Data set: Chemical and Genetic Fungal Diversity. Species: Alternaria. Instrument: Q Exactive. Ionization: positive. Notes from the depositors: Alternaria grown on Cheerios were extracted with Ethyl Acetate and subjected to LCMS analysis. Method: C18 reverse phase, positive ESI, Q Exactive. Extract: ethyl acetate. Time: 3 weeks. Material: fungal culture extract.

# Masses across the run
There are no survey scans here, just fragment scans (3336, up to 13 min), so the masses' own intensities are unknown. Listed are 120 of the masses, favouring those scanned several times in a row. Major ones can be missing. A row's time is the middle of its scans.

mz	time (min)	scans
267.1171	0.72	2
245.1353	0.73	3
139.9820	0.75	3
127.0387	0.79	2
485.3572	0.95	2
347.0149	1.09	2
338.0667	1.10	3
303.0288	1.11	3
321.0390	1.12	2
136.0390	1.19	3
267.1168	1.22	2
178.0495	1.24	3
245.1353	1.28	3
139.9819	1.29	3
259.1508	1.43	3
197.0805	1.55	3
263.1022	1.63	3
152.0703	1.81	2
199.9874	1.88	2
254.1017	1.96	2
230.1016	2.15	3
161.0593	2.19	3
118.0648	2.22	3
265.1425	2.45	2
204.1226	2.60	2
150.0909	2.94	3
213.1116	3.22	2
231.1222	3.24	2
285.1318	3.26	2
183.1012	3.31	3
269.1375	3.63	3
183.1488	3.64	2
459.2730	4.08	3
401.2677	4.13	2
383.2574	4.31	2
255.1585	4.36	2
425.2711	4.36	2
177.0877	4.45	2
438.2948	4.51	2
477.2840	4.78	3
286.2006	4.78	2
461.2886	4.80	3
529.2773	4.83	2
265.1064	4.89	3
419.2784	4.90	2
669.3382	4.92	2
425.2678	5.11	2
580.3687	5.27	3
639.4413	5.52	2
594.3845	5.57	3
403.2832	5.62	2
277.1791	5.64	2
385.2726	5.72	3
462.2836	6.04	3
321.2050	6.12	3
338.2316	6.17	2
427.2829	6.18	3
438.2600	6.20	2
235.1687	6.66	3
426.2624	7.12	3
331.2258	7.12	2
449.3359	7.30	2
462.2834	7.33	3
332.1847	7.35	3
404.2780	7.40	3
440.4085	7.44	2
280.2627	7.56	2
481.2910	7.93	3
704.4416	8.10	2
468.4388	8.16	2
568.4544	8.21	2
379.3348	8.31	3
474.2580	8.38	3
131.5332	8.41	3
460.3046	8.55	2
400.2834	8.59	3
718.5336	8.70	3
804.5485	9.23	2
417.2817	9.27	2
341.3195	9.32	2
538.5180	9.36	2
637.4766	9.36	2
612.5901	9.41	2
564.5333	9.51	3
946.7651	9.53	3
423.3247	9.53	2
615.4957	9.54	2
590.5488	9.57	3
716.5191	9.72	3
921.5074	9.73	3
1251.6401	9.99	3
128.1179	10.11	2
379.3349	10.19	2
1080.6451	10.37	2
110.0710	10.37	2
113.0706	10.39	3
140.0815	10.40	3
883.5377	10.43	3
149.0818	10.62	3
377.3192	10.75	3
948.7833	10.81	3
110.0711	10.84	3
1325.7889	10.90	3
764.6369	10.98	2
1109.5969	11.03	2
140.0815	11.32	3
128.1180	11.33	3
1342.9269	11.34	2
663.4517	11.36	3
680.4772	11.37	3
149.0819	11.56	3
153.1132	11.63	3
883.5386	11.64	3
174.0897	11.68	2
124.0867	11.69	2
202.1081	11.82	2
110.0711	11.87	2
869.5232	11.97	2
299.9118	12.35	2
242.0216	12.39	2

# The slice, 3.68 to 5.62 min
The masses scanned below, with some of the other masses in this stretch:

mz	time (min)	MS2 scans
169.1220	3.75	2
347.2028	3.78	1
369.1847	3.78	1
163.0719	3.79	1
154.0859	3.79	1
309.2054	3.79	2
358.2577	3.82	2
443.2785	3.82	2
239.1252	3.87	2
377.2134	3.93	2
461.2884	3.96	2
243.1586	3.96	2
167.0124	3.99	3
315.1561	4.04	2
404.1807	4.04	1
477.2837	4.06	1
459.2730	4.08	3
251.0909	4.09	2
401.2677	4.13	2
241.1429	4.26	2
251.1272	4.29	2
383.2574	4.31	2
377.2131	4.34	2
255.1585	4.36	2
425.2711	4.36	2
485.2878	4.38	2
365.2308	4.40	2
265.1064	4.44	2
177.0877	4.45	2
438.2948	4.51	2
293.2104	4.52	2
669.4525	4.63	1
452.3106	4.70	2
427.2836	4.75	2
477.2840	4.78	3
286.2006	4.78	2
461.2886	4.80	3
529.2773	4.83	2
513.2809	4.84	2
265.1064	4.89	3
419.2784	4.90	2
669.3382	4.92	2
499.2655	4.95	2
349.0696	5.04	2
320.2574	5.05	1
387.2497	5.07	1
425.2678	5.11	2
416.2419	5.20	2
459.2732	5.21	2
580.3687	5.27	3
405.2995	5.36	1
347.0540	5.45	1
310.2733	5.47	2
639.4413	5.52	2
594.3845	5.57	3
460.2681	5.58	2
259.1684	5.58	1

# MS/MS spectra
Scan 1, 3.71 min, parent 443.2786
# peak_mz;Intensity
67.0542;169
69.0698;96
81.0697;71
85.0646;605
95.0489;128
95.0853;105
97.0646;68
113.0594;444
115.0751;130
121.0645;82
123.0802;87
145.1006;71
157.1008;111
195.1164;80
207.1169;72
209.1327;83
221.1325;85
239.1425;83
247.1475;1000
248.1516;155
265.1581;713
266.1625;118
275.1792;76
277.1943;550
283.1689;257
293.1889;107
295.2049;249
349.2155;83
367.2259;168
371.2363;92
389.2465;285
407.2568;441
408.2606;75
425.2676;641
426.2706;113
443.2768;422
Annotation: Tentative composition C27H39O5+. This ion alone may not settle the call. Confidence 0.86.
Annotated peaks:
  443.2768: C27H39O5+ precursor
  425.2676: C27H37O4+ (H2O lost)
  407.2568: C27H35O3+ (2 H2O lost)
  389.2465: C27H33O2+ (3 H2O lost)
  371.2363: C27H31O+
  367.2259: C24H31O3+ (C3H8O2 lost)
  349.2155: C24H29O2+
  295.2049: C21H27O+ (C6H12O4 lost)
  293.1889: C21H25O+ (C6H14O4 lost)
  283.1689: C19H23O2+ (C8H16O3 lost)
  277.1943: C21H25+ (C6H14O5 lost)
  265.1581: C19H21O+ (C8H18O4 lost)
  239.1425: C17H19O+
  221.1325: C17H17+
  209.1327: C16H17+
  207.1169: C16H15+
  195.1164: C15H15+
  157.1008: C12H13+
  145.1006: C11H13+
  123.0802: C8H11O+
  121.0645: C8H9O+
  115.0751: C6H11O2+
  113.0594: C6H9O2+
  97.0646: C6H9O+
  95.0853: C7H11+
  95.0489: C6H7O+
  85.0646: C5H9O+
  81.0697: C6H9+
  69.0698: C5H9+
  67.0542: C5H7+

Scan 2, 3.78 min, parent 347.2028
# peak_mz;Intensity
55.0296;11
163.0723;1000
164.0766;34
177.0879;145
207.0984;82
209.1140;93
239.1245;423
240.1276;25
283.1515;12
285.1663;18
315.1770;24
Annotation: Tentatively COCNc1nc(N(COC)COC)nc(N(COC)COC)n1 (C13H26N6O5, [M+H]+). Confidence 0.69. Class: Triazines.
Possible structures for C13H26N6O5 [M+H]+ (probability):
  COCNc1nc(N(COC)COC)nc(N(COC)COC)n1: 0.69
  something else: 0.31
Annotated peaks:
  177.0879: C7H9N6+
  163.0723: C6H7N6+

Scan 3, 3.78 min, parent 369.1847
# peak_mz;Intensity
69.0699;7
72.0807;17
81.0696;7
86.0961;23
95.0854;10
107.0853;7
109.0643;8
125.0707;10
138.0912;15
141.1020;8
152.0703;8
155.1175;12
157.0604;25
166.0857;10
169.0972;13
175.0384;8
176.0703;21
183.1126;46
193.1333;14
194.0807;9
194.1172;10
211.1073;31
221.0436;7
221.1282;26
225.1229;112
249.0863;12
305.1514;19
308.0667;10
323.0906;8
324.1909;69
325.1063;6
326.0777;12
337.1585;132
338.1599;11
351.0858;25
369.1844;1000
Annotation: Elutes with scan 2, and the two masses fit one molecule, C13H26N6O5, as [M+H]+ there and [M+Na]+ here. Tentatively COCNc1nc(N(COC)COC)nc(N(COC)COC)n1 (C13H26N6O5, [M+Na]+). This ion alone may not settle the call. Confidence 0.64.
Annotated peaks:
  369.1844: C13H26N6NaO5+ precursor
  337.1585: C12H22N6NaO4+ (CH4O lost)
  225.1229: C11H17N2O3+ (C2H9N4NaO2 lost)
  211.1073: C10H15N2O3+ (C3H11N4NaO2 lost)
  194.0807: C10H12NO3+
  193.1333: C11H17N2O+ (C2H9N4NaO4 lost)
  183.1126: C9H15N2O2+ (C4H11N4NaO3 lost)
  176.0703: C10H10NO2+
  169.0972: C8H13N2O2+
  166.0857: C9H12NO2+
  157.0604: C6H9N2O3+
  155.1175: C8H15N2O+
  152.0703: C8H10NO2+
  141.1020: C7H13N2O+
  138.0912: C8H12NO+
  125.0707: C6H9N2O+
  109.0643: C7H9O+
  107.0853: C8H11+
  95.0854: C7H11+
  86.0961: C5H12N+
  81.0696: C6H9+
  72.0807: C4H10N+
  69.0699: C5H9+

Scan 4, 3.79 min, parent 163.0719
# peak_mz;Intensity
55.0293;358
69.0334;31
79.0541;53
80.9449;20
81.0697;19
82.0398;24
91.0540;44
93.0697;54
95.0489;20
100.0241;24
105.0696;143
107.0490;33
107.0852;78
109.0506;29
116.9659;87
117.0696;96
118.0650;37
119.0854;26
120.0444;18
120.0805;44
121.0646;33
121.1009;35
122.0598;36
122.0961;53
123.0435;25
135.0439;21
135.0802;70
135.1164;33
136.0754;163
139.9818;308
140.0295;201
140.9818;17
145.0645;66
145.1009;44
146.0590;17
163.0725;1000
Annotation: Fragments with one fitting formula: 122.0598 C7H8NO+, 121.0646 C8H9O+, 118.0650 C8H8N+, 109.0506 C4H5N4+, 107.0852 C8H11+, 107.0490 C7H7O+, 95.0489 C6H7O+, 93.0697 C7H9+, 91.0540 C7H7+, 82.0398 C3H4N3+, 81.0697 C6H9+, 79.0541 C6H7+, 69.0334 C4H5O+, 55.0293 C2H3N2+.

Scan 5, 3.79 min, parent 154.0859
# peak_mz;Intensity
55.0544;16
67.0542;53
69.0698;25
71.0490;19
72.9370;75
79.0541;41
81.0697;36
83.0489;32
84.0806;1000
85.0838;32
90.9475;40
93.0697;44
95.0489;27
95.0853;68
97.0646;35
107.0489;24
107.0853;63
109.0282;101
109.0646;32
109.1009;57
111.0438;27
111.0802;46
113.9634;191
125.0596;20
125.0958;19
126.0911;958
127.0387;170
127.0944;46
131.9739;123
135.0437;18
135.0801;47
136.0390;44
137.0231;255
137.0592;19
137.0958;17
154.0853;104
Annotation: Composition C8H12NO2+; not identified further. Confidence 0.99.
Possible structures for C8H13NO3 [M+H-H2O]+ (probability):
  1-Acetamidocyclopentanecarboxylic acid, CC(=O)NC1(C(=O)O)CCCC1: 0.32
  something else: 0.68
Annotated peaks:
  154.0853: C8H12NO2+ precursor
  126.0911: C7H12NO+ (CO lost)
  111.0802: C7H11O+ (HNCO lost)
  109.0282: C6H5O2+ (C2H7N lost)
  95.0853: C7H11+ (CHNO2 lost)
  93.0697: C7H9+ (CH3NO2 lost)
  84.0806: C5H10N+ (C3H2O2 lost)
  79.0541: C6H7+ (C2H5NO2 lost)
  67.0542: C5H7+ (C3H5NO2 lost)

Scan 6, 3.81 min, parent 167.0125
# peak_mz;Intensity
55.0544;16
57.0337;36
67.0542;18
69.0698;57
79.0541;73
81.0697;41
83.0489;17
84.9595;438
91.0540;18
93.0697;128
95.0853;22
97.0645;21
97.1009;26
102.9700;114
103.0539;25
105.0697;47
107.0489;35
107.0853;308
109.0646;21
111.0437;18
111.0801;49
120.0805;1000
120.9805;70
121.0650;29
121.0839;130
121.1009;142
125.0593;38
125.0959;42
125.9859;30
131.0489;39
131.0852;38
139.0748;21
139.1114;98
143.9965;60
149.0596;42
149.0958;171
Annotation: Reads as inorganic or metal-containing ion. A better scan would help confirm this. Confidence 0.78.

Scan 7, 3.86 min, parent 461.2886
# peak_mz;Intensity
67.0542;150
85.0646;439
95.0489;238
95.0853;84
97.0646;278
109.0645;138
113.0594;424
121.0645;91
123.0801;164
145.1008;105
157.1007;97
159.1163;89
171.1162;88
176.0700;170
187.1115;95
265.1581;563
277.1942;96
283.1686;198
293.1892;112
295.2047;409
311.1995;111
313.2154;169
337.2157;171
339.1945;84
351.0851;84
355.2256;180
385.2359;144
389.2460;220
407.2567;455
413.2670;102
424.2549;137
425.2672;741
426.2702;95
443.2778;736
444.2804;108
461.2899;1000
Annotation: Likely formula C27H40O6 ([M+H]+, ion C27H41O6+). Confidence 0.82.
Annotated peaks:
  461.2899: C27H41O6+ precursor
  443.2778: C27H39O5+ (H2O lost)
  425.2672: C27H37O4+ (2 H2O lost)
  413.2670: C26H37O4+ (CH4O2 lost)
  407.2567: C27H35O3+ (3 H2O lost)
  389.2460: C27H33O2+
  385.2359: C24H33O4+ (C3H8O2 lost)
  355.2256: C23H31O3+ (C4H10O3 lost)
  313.2154: C21H29O2+ (C6H12O4 lost)
  311.1995: C21H27O2+ (C6H14O4 lost)
  295.2047: C21H27O+ (C6H14O5 lost)
  283.1686: C19H23O2+ (C8H18O4 lost)
  187.1115: C13H15O+
  171.1162: C13H15+
  159.1163: C12H15+
  157.1007: C12H13+
  145.1008: C11H13+
  123.0801: C8H11O+
  121.0645: C8H9O+
  113.0594: C6H9O2+
  109.0645: C7H9O+
  97.0646: C6H9O+
  95.0853: C7H11+
  95.0489: C6H7O+
  85.0646: C5H9O+
  67.0542: C5H7+

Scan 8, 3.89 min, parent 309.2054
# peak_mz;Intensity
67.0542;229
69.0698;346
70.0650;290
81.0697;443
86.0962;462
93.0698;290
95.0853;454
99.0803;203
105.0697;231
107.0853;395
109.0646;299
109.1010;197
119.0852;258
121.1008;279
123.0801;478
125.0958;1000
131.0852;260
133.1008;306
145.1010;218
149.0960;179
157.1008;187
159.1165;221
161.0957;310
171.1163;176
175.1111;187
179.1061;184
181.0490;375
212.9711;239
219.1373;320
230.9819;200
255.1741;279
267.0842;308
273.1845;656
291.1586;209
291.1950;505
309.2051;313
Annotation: Precursor loses H2O to 291.1950, 2 H2O to 273.1845, 3 H2O to 255.1741. Fragments with one fitting formula: 159.1165 C12H15+, 149.0960 C10H13O+, 145.1010 C11H13+, 133.1008 C10H13+, 131.0852 C10H11+, 125.0958 C8H13O+, 123.0801 C8H11O+, 121.1008 C9H13+, 119.0852 C9H11+, 109.1010 C8H13+, 109.0646 C7H9O+, 107.0853 C8H11+, 105.0697 C8H9+, 99.0803 C6H11O+, 95.0853 C7H11+, 93.0698 C7H9+, 86.0962 C5H12N+, 81.0697 C6H9+, 70.0650 C4H8N+, 69.0698 C5H9+, 67.0542 C5H7+.

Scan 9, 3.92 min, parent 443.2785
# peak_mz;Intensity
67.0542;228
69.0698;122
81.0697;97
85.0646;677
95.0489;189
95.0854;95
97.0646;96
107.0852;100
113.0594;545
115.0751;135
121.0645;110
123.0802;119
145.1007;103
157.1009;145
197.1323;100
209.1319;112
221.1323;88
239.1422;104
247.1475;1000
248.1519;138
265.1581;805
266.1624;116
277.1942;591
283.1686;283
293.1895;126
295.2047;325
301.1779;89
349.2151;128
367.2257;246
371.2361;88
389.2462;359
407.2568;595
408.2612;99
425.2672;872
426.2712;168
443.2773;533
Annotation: Tentative composition C27H39O5+. A better scan would help confirm this. Confidence 0.86.
Annotated peaks:
  443.2773: C27H39O5+ precursor
  425.2672: C27H37O4+ (H2O lost)
  407.2568: C27H35O3+ (2 H2O lost)
  389.2462: C27H33O2+ (3 H2O lost)
  371.2361: C27H31O+
  367.2257: C24H31O3+ (C3H8O2 lost)
  349.2151: C24H29O2+
  295.2047: C21H27O+ (C6H12O4 lost)
  293.1895: C21H25O+ (C6H14O4 lost)
  283.1686: C19H23O2+ (C8H16O3 lost)
  277.1942: C21H25+ (C6H14O5 lost)
  265.1581: C19H21O+ (C8H18O4 lost)
  239.1422: C17H19O+
  221.1323: C17H17+
  209.1319: C16H17+
  197.1323: C15H17+
  157.1009: C12H13+
  145.1007: C11H13+
  123.0802: C8H11O+
  121.0645: C8H9O+
  115.0751: C6H11O2+
  113.0594: C6H9O2+
  107.0852: C8H11+
  97.0646: C6H9O+
  95.0854: C7H11+
  95.0489: C6H7O+
  85.0646: C5H9O+
  81.0697: C6H9+
  69.0698: C5H9+
  67.0542: C5H7+

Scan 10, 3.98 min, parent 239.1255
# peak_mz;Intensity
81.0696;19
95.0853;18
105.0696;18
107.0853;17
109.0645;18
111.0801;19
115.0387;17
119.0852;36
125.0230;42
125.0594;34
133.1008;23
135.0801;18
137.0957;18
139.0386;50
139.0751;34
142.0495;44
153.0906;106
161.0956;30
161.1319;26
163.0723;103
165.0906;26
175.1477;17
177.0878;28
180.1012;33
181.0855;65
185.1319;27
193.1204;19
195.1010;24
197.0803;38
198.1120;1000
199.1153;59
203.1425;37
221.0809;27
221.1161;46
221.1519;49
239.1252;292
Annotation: Tentative composition C11H20NaO4+. This ion alone may not settle the call. Much of the strong signal is not assigned to this ion.

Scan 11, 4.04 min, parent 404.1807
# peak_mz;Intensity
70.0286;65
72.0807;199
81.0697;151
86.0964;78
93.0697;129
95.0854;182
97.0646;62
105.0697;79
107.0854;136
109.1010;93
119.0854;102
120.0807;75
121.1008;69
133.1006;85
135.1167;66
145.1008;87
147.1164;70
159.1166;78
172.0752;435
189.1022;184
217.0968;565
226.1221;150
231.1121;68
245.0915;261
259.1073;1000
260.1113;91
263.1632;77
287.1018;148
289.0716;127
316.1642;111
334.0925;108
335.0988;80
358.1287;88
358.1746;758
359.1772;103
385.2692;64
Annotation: Likely formula C20H25N3O6 ([M+H]+, ion C20H26N3O6+). Confidence 0.82.
Annotated peaks:
  358.1746: C19H24N3O4+ (CH2O2 lost)
  358.1287: C19H20NO6+ (CH6N2 lost)
  316.1642: C17H22N3O3+ (C3H4O3 lost)
  289.0716: C18H11NO3+•
  287.1018: C15H15N2O4+ (C5H11NO2 lost)
  263.1632: C16H23O3+ (C4H3N3O3 lost)
  259.1073: C14H15N2O3+ (C6H11NO3 lost)
  245.0915: C13H13N2O3+ (C7H13NO3 lost)
  231.1121: C13H15N2O2+ (C7H11NO4 lost)
  226.1221: C15H16NO+ (C5H10N2O5 lost)
  217.0968: C12H13N2O2+ (C8H13NO4 lost)
  189.1022: C11H13N2O+
  172.0752: C11H10NO+
  159.1166: C12H15+
  147.1164: C11H15+
  145.1008: C11H13+
  135.1167: C10H15+
  133.1006: C10H13+
  121.1008: C9H13+
  120.0807: C8H10N+
  119.0854: C9H11+
  109.1010: C8H13+
  107.0854: C8H11+
  105.0697: C8H9+
  97.0646: C6H9O+
  95.0854: C7H11+
  93.0697: C7H9+
  86.0964: C5H12N+
  81.0697: C6H9+
  72.0807: C4H10N+
  70.0286: C3H4NO+

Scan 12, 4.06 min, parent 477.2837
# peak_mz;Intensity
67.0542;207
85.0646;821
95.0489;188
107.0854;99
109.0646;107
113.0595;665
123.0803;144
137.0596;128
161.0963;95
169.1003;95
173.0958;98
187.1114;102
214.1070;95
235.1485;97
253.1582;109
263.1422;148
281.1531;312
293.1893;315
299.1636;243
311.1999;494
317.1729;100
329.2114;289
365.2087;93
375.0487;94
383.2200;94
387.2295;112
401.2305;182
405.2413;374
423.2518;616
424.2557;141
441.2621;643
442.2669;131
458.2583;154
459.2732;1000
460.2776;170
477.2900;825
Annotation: Precursor loses H2O to 459.2732, 2 H2O to 441.2621, 3 H2O to 423.2518. Fragments with one fitting formula: 169.1003 C13H13+, 137.0596 C8H9O2+, 123.0803 C8H11O+, 113.0595 C6H9O2+, 109.0646 C7H9O+, 107.0854 C8H11+, 95.0489 C6H7O+, 85.0646 C5H9O+, 67.0542 C5H7+. Ranked ion formulas (unconfirmed): C28H37N4O3+ 0.11.

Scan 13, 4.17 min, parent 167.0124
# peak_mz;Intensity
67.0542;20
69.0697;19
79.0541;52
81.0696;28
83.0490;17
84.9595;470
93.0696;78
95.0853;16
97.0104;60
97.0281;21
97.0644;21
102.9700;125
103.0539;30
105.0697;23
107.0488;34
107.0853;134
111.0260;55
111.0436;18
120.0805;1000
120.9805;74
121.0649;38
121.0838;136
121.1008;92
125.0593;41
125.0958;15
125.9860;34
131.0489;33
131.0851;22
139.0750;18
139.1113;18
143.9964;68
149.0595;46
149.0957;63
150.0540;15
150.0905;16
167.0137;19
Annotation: Reads as calcium adduct ion (CaC5H7N2O2+). A better scan would help confirm this. Confidence 0.74.

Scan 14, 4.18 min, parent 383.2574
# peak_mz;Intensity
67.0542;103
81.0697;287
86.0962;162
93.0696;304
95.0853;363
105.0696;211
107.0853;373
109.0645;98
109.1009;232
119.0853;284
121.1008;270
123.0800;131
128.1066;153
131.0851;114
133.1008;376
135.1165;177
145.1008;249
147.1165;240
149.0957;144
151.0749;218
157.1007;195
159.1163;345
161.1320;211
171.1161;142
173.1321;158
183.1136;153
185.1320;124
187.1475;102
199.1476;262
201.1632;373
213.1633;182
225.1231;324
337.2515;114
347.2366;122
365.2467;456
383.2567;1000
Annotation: Precursor loses H2O to 365.2467, 2 H2O to 347.2366, CH2O2 to 337.2515. Fragments with one fitting formula: 173.1321 C13H17+, 171.1161 C13H15+, 161.1320 C12H17+, 159.1163 C12H15+, 157.1007 C12H13+, 149.0957 C10H13O+, 147.1165 C11H15+, 145.1008 C11H13+, 135.1165 C10H15+, 133.1008 C10H13+, 131.0851 C10H11+, 128.1066 C7H14NO+, 123.0800 C8H11O+, 121.1008 C9H13+, 119.0853 C9H11+, 109.1009 C8H13+, 109.0645 C7H9O+, 107.0853 C8H11+, 105.0696 C8H9+, 95.0853 C7H11+, 93.0696 C7H9+, 86.0962 C5H12N+, 81.0697 C6H9+, 67.0542 C5H7+.

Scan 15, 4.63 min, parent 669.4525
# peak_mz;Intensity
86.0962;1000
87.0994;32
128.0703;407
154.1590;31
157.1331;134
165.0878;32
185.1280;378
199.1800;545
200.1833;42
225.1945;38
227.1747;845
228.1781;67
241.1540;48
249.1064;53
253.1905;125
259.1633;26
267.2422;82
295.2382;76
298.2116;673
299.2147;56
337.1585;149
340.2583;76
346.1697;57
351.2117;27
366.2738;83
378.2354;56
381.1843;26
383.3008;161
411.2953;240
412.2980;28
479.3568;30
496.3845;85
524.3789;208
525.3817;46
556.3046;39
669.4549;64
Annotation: Likely formula C33H60N6O8 ([M+H]+, ion C33H61N6O8+). Confidence 0.96.
Annotated peaks:
  669.4549: C33H61N6O8+ precursor
  524.3789: C27H50N5O5+ (C6H11NO3 lost)
  383.3008: C20H39N4O3+
  366.2738: C20H36N3O3+
  340.2583: C18H34N3O3+
  298.2116: C15H28N3O3+
  295.2382: C17H31N2O2+
  267.2422: C16H31N2O+
  253.1905: C14H25N2O2+
  241.1540: C12H21N2O3+
  227.1747: C12H23N2O2+
  199.1800: C11H23N2O+
  185.1280: C9H17N2O2+
  157.1331: C8H17N2O+
  128.0703: C6H10NO2+
  86.0962: C5H12N+

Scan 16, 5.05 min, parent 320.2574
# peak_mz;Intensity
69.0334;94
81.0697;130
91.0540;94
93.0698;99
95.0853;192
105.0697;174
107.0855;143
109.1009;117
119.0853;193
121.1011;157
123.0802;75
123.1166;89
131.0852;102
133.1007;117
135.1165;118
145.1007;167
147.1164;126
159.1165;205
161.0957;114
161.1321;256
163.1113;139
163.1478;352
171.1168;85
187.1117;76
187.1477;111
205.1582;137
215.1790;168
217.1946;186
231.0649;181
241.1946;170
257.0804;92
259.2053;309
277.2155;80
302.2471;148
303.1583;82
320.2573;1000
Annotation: Composition C20H34NO2+; not identified further. Confidence 0.99.
Annotated peaks:
  320.2573: C20H34NO2+ precursor
  302.2471: C20H32NO+ (H2O lost)
  277.2155: C18H29O2+ (C2H5N lost)
  259.2053: C18H27O+ (C2H7NO lost)
  241.1946: C18H25+
  217.1946: C16H25+ (C4H9NO2 lost)
  215.1790: C16H23+ (C4H11NO2 lost)
  205.1582: C14H21O+ (C6H13NO lost)
  187.1477: C14H19+ (C6H15NO2 lost)
  171.1168: C13H15+
  163.1478: C12H19+ (C8H15NO2 lost)
  163.1113: C11H15O+ (C9H19NO lost)
  161.1321: C12H17+ (C8H17NO2 lost)
  161.0957: C11H13O+ (C9H21NO lost)
  159.1165: C12H15+ (C8H19NO2 lost)
  147.1164: C11H15+ (C9H19NO2 lost)
  145.1007: C11H13+ (C9H21NO2 lost)
  135.1165: C10H15+ (C10H19NO2 lost)
  133.1007: C10H13+ (C10H21NO2 lost)
  131.0852: C10H11+ (C10H23NO2 lost)
  123.1166: C9H15+ (C11H19NO2 lost)
  123.0802: C8H11O+ (C12H23NO lost)
  121.1011: C9H13+ (C11H21NO2 lost)
  119.0853: C9H11+
  109.1009: C8H13+
  107.0855: C8H11+
  105.0697: C8H9+
  95.0853: C7H11+
  93.0698: C7H9+
  91.0540: C7H7+
  81.0697: C6H9+
  69.0334: C4H5O+

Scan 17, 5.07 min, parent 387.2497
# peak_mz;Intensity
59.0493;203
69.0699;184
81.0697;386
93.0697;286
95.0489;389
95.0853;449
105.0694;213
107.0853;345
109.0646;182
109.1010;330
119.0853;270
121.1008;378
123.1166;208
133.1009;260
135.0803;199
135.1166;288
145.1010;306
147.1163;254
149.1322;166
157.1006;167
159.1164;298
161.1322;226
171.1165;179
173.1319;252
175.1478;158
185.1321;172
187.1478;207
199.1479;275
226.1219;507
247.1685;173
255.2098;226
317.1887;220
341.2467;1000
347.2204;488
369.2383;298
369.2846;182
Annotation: Composition C24H35O4+; not identified further. Confidence 0.96.
Annotated peaks:
  347.2204: C21H31O4+ (C3H4 lost)
  341.2467: C23H33O2+ (CH2O2 lost)
  317.1887: C23H25O+
  255.2098: C19H27+ (C5H8O4 lost)
  247.1685: C16H23O2+ (C8H12O2 lost)
  199.1479: C15H19+ (C9H16O4 lost)
  187.1478: C14H19+
  185.1321: C14H17+
  175.1478: C13H19+
  173.1319: C13H17+
  171.1165: C13H15+
  161.1322: C12H17+
  159.1164: C12H15+
  157.1006: C12H13+
  149.1322: C11H17+
  147.1163: C11H15+
  145.1010: C11H13+
  135.1166: C10H15+
  135.0803: C9H11O+
  133.1009: C10H13+
  123.1166: C9H15+
  121.1008: C9H13+
  119.0853: C9H11+
  109.1010: C8H13+
  109.0646: C7H9O+
  107.0853: C8H11+
  105.0694: C8H9+
  95.0853: C7H11+
  95.0489: C6H7O+
  93.0697: C7H9+
  81.0697: C6H9+
  69.0699: C5H9+
  59.0493: C3H7O+

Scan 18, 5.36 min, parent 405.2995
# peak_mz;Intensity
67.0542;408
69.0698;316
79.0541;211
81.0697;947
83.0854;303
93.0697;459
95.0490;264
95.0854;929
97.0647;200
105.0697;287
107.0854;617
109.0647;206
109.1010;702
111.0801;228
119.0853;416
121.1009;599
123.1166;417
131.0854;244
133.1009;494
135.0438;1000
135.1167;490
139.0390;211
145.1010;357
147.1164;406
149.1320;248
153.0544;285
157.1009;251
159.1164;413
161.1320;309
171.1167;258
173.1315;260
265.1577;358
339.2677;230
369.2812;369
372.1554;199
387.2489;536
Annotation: Composition C25H41O4+; not identified further. Confidence 0.98.
Annotated peaks:
  339.2677: C24H35O+
  173.1315: C13H17+
  171.1167: C13H15+
  161.1320: C12H17+
  159.1164: C12H15+
  157.1009: C12H13+
  153.0544: C8H9O3+
  149.1320: C11H17+
  147.1164: C11H15+
  145.1010: C11H13+
  139.0390: C7H7O3+
  135.1167: C10H15+
  135.0438: C8H7O2+
  133.1009: C10H13+
  131.0854: C10H11+
  123.1166: C9H15+
  121.1009: C9H13+
  119.0853: C9H11+
  111.0801: C7H11O+
  109.1010: C8H13+
  109.0647: C7H9O+
  107.0854: C8H11+
  105.0697: C8H9+
  97.0647: C6H9O+
  95.0854: C7H11+
  95.0490: C6H7O+
  93.0697: C7H9+
  83.0854: C6H11+
  81.0697: C6H9+
  79.0541: C6H7+
  69.0698: C5H9+
  67.0542: C5H7+

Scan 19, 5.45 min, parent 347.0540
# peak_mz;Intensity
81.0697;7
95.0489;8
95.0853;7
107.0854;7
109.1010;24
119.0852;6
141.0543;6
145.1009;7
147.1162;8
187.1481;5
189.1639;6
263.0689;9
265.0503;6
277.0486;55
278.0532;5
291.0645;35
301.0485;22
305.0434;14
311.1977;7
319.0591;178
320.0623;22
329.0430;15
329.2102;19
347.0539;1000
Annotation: Likely formula C20H10O6 ([M+H]+, ion C20H11O6+). Confidence 0.94.
Annotated peaks:
  347.0539: C20H11O6+ precursor
  319.0591: C19H11O5+ (CO lost)
  291.0645: C18H11O4+ (C2O2 lost)
  277.0486: C17H9O4+ (C3H2O2 lost)
  263.0689: C17H11O3+ (C3O3 lost)

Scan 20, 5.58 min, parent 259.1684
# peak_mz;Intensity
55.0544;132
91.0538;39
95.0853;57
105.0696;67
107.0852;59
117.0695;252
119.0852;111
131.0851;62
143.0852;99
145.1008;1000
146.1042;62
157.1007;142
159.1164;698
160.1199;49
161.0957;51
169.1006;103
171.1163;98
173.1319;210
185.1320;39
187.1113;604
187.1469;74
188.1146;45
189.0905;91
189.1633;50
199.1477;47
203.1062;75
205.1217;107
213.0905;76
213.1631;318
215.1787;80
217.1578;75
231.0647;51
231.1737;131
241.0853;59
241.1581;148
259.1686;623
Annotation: Composition C17H23O2+; not identified further. Confidence 0.99.
Annotated peaks:
  259.1686: C17H23O2+ precursor
  241.1581: C17H21O+ (H2O lost)
  231.1737: C16H23O+ (CO lost)
  217.1578: C15H21O+ (C2H2O lost)
  215.1787: C16H23+ (CO2 lost)
  213.1631: C16H21+ (CH2O2 lost)
  205.1217: C13H17O2+ (C4H6 lost)
  203.1062: C13H15O2+ (C4H8 lost)
  199.1477: C15H19+ (C2H4O2 lost)
  189.1633: C14H21+ (C3H2O2 lost)
  189.0905: C12H13O2+ (C5H10 lost)
  187.1469: C14H19+ (C3H4O2 lost)
  187.1113: C13H15O+ (C4H8O lost)
  173.1319: C13H17+ (C4H6O2 lost)
  171.1163: C13H15+ (C4H8O2 lost)
  169.1006: C13H13+ (C4H10O2 lost)
  161.0957: C11H13O+ (C6H10O lost)
  159.1164: C12H15+ (C5H8O2 lost)
  157.1007: C12H13+ (C5H10O2 lost)
  145.1008: C11H13+ (C6H10O2 lost)
  143.0852: C11H11+ (C6H12O2 lost)
  131.0851: C10H11+ (C7H12O2 lost)
  119.0852: C9H11+ (C8H12O2 lost)
  117.0695: C9H9+ (C8H14O2 lost)
  107.0852: C8H11+ (C9H12O2 lost)
  105.0696: C8H9+ (C9H14O2 lost)
  95.0853: C7H11+ (C10H12O2 lost)
  55.0544: C4H7+

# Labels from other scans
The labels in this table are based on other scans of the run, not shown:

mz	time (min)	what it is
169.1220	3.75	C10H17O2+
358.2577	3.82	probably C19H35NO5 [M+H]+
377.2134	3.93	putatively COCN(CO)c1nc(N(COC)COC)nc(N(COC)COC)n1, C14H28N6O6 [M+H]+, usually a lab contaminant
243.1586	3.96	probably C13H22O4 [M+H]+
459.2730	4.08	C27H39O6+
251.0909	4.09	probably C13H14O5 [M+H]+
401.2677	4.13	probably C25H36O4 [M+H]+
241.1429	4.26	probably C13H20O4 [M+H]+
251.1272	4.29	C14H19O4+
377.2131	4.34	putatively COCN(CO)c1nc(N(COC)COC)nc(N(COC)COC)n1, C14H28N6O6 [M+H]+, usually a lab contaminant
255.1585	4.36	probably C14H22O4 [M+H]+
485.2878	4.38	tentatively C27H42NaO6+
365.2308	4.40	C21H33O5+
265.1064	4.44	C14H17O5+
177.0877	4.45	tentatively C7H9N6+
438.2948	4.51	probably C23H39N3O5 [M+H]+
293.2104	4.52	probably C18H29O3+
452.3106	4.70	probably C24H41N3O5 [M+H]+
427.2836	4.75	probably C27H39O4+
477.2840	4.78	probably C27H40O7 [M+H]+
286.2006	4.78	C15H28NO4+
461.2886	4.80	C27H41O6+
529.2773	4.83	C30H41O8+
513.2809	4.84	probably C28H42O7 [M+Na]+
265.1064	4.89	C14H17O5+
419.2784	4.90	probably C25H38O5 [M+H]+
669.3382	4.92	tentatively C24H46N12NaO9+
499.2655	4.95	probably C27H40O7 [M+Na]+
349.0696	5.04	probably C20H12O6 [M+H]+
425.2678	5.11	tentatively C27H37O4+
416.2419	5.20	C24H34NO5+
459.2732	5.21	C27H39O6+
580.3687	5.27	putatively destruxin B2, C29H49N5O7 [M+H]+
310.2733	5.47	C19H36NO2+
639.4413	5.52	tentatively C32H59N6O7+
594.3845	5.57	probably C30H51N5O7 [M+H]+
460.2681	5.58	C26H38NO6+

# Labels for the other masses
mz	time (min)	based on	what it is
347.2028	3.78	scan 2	tentatively COCNc1nc(N(COC)COC)nc(N(COC)COC)n1, C13H26N6O5 [M+H]+, usually a lab contaminant
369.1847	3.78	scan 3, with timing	probably [M+Na]+ of the molecule that gives 347.2028 (tentatively COCNc1nc(N(COC)COC)nc(N(COC)COC)n1), usually a lab contaminant
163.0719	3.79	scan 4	unassigned
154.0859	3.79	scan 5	C8H12NO2+
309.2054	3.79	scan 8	unassigned
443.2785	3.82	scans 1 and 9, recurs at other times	tentatively C27H39O5+ (perhaps background, or a peak's tail)
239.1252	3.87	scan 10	tentatively C11H20NaO4+ (the spectrum may be mixed)
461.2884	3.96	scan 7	probably C27H40O6 [M+H]+
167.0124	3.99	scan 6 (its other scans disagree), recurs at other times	probably an inorganic or metal-containing ion (perhaps background, or a peak's tail)
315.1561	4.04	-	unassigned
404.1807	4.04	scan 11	probably C20H25N3O6 [M+H]+
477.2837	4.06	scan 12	unassigned
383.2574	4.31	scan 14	unassigned
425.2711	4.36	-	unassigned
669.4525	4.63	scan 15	probably C33H60N6O8 [M+H]+
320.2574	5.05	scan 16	C20H34NO2+
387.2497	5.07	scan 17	C24H35O4+
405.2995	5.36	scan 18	C25H41O4+
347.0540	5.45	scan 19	probably C20H10O6 [M+H]+
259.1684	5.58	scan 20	C17H23O2+

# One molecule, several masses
- At 3.78 min, 2 masses probably come from one molecule, tentatively COCNc1nc(N(COC)COC)nc(N(COC)COC)n1 (C13H26N6O5), usually a lab contaminant: 347.2028 [M+H]+ and 369.1847 [M+Na]+.